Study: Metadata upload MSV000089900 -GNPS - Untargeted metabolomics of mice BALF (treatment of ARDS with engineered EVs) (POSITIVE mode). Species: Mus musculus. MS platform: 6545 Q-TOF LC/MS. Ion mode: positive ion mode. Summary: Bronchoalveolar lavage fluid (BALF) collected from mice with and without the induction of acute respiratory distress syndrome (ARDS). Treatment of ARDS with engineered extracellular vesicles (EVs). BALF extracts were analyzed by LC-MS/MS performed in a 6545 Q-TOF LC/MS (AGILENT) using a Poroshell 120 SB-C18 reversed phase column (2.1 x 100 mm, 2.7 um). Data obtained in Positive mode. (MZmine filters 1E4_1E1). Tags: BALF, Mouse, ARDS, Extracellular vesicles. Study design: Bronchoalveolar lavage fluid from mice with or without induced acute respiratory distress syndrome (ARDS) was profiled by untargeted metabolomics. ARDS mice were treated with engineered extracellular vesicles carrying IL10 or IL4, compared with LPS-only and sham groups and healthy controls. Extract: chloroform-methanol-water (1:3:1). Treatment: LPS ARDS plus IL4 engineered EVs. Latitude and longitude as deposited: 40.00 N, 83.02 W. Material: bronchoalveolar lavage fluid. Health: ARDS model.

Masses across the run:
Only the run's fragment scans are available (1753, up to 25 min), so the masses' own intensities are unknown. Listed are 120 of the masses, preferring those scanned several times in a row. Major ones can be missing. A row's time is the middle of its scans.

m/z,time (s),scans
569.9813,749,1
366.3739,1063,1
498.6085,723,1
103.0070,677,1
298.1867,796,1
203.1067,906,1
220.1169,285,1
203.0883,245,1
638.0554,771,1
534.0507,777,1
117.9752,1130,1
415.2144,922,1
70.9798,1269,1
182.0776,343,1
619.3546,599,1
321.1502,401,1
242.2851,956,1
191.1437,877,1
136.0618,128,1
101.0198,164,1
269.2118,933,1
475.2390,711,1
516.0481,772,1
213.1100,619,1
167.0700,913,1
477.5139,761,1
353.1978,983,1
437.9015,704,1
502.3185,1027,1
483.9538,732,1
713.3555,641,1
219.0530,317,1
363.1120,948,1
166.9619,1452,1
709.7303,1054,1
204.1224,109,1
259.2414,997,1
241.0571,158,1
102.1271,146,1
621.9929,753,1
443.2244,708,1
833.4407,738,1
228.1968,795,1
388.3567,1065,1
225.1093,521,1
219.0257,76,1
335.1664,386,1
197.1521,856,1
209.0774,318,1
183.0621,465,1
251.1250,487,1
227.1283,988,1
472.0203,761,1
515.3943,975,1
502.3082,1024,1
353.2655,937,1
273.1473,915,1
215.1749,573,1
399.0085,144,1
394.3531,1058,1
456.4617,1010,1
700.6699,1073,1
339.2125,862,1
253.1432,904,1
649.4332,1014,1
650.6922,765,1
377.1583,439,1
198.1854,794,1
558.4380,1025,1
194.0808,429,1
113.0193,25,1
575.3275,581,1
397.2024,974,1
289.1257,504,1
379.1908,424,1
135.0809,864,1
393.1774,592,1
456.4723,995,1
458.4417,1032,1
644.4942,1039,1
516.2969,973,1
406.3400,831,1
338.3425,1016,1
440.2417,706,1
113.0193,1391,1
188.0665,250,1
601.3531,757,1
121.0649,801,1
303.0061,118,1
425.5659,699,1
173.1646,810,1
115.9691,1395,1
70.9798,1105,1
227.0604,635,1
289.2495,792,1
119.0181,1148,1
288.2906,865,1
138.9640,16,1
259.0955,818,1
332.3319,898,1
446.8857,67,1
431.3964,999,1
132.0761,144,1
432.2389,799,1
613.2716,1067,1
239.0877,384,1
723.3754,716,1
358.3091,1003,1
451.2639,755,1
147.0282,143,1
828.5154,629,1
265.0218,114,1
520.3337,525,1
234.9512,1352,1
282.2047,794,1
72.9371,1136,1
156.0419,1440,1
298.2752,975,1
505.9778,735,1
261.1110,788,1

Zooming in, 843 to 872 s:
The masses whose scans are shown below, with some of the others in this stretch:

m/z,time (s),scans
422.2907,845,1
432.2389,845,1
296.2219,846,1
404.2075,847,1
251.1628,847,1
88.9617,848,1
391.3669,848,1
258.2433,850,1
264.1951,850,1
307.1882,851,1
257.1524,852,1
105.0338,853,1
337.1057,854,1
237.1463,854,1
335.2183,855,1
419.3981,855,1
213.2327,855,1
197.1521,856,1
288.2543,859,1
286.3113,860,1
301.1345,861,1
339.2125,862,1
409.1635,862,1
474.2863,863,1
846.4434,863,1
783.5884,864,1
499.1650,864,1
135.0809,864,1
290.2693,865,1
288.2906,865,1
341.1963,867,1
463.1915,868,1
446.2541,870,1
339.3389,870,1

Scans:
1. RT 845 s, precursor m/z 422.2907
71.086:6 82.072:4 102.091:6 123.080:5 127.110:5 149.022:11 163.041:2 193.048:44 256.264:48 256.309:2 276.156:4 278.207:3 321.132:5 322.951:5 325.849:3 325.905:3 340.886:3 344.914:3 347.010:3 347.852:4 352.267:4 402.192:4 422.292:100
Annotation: Tentative composition C24H40NO5+. A better scan would help confirm this. (p = 0.77).
Assigned peaks:
71.086: C5H11+
102.091: C5H12NO+
123.080: C8H11O+
127.110: C8H15O+
149.022: C8H5O3+
193.048: C10H9O4+
256.264: C16H34NO+ loss of C8H6O4
276.156: C16H22NO3+ loss of C8H18O2
422.292: C24H40NO5+ (precursor)

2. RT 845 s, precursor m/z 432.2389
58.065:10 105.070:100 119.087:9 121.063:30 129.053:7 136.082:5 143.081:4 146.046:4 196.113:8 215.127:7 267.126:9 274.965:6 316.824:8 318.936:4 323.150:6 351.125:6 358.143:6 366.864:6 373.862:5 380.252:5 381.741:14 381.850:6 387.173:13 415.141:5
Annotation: Candidate ion formulas, none certain: C21H38NO6S+ 0.15. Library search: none.

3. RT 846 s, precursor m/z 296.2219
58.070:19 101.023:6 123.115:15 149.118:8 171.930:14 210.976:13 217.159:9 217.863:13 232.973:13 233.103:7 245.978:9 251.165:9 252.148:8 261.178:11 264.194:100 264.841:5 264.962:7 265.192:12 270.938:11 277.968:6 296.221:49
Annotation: Mass differences fit CH4O to 264.194. Candidate ion formulas, none certain: C17H30NO3+ 0.19. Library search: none.

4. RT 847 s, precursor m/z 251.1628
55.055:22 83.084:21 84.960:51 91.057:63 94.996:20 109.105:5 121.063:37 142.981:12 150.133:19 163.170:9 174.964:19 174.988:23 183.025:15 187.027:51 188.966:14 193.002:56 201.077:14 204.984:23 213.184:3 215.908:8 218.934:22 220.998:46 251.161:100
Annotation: Formula: undetermined. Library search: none.

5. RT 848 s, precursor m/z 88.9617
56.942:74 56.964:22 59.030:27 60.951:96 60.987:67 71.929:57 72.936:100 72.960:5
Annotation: Reads as inorganic or metal-containing ion. (p = 0.80)

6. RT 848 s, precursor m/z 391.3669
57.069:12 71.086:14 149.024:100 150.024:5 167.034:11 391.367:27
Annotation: Tentative composition C23H48N2NaO+. Another ion of the same compound would help confirm this.

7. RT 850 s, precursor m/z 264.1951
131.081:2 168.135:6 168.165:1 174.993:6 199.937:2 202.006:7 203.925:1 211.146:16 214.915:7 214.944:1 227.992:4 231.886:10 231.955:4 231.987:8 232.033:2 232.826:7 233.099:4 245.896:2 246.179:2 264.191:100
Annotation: Tentative composition C14H27NNaO2+. Another ion of the same compound would help confirm this.

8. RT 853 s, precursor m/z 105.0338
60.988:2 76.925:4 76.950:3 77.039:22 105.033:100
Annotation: Tentative composition C7H5O+. (p = 0.63).
Ranked candidates for C7H4O [M+H]+:
bicyclo[4.1.0]hepta-1,3,5-trien-7-one, O=c1c2ccccc12 (14%)
bicyclo[3.1.0]hexa-1,3,5-triene-2-carbaldehyde, O=Cc1ccc2cc1-2 (4%)
something else (82%)
Assigned peaks:
77.039: C6H5+ loss of CO
105.033: C7H5O+ (precursor)

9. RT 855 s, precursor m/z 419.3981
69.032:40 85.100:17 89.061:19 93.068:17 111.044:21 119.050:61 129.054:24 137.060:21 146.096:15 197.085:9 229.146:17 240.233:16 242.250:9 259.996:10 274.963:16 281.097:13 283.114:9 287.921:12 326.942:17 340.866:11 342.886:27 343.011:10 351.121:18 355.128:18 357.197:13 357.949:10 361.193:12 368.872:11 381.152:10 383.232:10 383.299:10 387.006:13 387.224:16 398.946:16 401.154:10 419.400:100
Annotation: Formula: undetermined. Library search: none.

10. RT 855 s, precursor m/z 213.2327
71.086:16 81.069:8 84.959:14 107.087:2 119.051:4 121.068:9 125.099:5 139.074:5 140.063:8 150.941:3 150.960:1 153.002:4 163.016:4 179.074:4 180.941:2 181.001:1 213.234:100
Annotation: Formula: undetermined. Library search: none.

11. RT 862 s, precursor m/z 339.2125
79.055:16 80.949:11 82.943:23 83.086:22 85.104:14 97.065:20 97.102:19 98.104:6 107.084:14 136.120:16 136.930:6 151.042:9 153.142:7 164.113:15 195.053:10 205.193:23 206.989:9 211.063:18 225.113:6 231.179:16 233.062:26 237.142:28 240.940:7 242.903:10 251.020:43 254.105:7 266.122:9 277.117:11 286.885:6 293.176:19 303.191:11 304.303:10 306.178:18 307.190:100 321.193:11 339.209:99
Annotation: Mass differences fit 2 H2O to 303.191. Formula: undetermined. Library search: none.

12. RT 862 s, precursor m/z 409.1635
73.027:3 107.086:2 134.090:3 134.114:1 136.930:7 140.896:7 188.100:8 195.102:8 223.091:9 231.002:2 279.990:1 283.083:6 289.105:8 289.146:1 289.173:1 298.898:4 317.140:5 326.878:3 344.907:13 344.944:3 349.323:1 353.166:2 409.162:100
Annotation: Formula: undetermined. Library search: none.

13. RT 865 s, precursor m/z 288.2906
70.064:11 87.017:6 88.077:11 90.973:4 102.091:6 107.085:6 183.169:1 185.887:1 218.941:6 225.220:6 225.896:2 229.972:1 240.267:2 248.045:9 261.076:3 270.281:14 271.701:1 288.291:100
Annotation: Tentative composition C17H38NO2+. (p = 0.60).
Assigned peaks:
70.064: C4H8N+
88.077: C4H10NO+
102.091: C5H12NO+ loss of C12H26O
107.085: C8H11+
225.220: C15H29O+
240.267: C16H34N+ loss of CH4O2
270.281: C17H36NO+ loss of H2O
288.291: C17H38NO2+ (precursor)

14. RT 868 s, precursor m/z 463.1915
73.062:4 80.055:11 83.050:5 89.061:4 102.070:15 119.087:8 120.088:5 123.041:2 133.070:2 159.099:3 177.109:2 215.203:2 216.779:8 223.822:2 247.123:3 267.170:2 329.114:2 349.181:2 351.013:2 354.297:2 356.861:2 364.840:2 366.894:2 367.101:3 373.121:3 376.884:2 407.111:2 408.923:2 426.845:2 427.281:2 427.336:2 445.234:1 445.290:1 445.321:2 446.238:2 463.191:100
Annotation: Formula: undetermined. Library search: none.

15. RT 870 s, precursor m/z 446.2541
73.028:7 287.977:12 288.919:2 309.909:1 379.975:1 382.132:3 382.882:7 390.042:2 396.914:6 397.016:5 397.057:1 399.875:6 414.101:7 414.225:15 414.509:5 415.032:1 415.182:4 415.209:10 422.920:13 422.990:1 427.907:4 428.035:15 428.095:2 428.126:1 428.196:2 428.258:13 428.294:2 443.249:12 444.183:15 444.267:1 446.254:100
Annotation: Mass differences fit CH5N to 415.209, CH4O to 414.225. Formula: undetermined. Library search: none.

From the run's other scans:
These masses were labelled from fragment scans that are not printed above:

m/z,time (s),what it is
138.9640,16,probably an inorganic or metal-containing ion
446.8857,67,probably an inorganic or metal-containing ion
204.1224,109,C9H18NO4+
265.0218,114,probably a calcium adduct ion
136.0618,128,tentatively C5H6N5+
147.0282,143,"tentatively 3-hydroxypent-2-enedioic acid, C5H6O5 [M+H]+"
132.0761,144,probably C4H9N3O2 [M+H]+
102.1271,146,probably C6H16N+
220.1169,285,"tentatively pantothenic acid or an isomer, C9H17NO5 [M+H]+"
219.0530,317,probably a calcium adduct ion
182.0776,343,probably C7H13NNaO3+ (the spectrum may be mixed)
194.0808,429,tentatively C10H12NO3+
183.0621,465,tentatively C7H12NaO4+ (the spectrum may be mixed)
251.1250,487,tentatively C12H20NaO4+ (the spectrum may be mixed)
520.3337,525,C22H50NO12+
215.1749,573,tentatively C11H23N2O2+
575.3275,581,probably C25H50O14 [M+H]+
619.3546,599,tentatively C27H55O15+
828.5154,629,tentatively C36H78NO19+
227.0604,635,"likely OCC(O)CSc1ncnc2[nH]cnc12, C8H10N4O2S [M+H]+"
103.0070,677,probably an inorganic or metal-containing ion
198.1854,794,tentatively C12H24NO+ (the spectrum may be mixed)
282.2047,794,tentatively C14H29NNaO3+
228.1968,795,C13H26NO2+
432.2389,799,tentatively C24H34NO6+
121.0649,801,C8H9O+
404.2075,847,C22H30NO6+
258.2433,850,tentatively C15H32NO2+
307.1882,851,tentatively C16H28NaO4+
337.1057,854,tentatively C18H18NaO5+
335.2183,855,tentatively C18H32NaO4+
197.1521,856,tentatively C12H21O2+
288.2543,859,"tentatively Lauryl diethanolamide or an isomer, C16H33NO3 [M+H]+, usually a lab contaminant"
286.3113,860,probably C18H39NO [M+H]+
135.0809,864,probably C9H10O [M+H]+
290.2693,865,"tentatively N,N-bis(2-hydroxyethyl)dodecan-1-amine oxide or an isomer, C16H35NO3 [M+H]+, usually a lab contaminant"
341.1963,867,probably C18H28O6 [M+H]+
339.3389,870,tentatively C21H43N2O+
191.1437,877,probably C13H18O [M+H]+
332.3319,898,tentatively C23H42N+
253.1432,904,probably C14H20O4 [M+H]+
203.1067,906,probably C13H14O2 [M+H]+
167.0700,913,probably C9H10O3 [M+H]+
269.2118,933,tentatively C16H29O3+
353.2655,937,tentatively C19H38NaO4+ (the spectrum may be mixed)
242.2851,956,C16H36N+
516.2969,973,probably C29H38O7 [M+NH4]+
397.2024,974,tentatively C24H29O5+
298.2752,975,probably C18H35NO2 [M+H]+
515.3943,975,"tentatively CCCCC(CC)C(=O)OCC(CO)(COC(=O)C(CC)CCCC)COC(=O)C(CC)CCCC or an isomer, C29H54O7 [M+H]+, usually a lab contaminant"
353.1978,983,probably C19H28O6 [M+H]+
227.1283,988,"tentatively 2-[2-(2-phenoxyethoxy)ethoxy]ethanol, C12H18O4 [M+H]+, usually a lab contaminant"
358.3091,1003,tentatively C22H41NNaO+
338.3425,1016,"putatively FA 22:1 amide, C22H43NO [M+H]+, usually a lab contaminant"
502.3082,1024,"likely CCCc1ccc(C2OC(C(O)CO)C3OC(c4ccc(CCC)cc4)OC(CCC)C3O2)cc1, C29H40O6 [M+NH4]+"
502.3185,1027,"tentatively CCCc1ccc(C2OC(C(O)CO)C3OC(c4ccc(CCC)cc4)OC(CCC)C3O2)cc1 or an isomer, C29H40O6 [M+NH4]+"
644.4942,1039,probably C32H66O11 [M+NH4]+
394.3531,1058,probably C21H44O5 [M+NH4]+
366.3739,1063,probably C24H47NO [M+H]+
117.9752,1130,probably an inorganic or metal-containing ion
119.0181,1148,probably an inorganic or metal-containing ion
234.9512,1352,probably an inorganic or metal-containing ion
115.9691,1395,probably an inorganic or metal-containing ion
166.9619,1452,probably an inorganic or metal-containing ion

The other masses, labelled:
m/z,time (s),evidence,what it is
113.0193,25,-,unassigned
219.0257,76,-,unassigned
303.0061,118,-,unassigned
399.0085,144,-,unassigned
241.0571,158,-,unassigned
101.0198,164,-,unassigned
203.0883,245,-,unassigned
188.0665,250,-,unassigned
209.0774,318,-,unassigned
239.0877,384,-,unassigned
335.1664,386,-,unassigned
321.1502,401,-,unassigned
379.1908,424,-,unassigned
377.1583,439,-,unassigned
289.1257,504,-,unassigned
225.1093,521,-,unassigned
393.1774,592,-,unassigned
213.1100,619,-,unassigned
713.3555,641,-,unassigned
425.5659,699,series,"probably a PEG-type polymer or detergent, in a series 44.026 Da apart in neutral mass"
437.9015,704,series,"probably a PEG-type polymer or detergent, in a series 44.026 Da apart in neutral mass"
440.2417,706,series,"probably a PEG-type polymer or detergent, in a series 44.026 Da apart in neutral mass"
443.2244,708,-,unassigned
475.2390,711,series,"probably a PEG-type polymer or detergent, in a series 44.026 Da apart in neutral mass"
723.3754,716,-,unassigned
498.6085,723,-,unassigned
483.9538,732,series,"probably a PEG-type polymer or detergent, in a series 44.026 Da apart in neutral mass"
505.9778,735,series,"probably a PEG-type polymer or detergent, in a series 44.026 Da apart in neutral mass"
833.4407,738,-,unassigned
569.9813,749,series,"probably a PEG-type polymer or detergent, in a series 44.026 Da apart in neutral mass"
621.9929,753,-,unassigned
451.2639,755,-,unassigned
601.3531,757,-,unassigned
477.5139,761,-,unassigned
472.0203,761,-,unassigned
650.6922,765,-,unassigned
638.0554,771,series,"probably a PEG-type polymer or detergent, in a series 44.026 Da apart in neutral mass"
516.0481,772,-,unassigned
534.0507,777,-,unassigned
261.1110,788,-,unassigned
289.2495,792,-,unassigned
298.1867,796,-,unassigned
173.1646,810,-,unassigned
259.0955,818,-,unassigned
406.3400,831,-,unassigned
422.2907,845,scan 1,tentatively C24H40NO5+
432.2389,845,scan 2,unassigned
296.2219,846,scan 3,unassigned
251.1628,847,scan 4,unassigned
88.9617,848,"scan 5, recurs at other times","probably an inorganic or metal-containing ion (perhaps background, or a peak's tail)"
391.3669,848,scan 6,tentatively C23H48N2NaO+
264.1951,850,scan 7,tentatively C14H27NNaO2+
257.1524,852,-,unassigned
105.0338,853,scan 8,tentatively C7H5O+
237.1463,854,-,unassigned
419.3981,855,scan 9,unassigned
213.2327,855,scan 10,unassigned
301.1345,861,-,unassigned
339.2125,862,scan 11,unassigned
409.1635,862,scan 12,unassigned
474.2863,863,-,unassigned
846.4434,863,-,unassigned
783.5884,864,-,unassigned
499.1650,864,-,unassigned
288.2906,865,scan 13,tentatively C17H38NO2+
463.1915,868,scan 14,unassigned
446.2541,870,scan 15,unassigned
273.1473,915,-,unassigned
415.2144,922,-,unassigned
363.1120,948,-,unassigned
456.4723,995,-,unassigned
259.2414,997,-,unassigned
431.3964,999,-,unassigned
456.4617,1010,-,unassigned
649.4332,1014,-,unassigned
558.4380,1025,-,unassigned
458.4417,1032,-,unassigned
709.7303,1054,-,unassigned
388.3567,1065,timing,probably [M+Na]+ of the molecule that gives 366.3739 (C24H47NO)
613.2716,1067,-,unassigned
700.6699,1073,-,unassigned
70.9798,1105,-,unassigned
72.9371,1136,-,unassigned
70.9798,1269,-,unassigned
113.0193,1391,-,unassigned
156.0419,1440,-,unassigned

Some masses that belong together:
- At 1063 s, 2 masses probably come from one molecule, C24H47NO: 366.3739 [M+H]+ and 388.3567 [M+Na]+.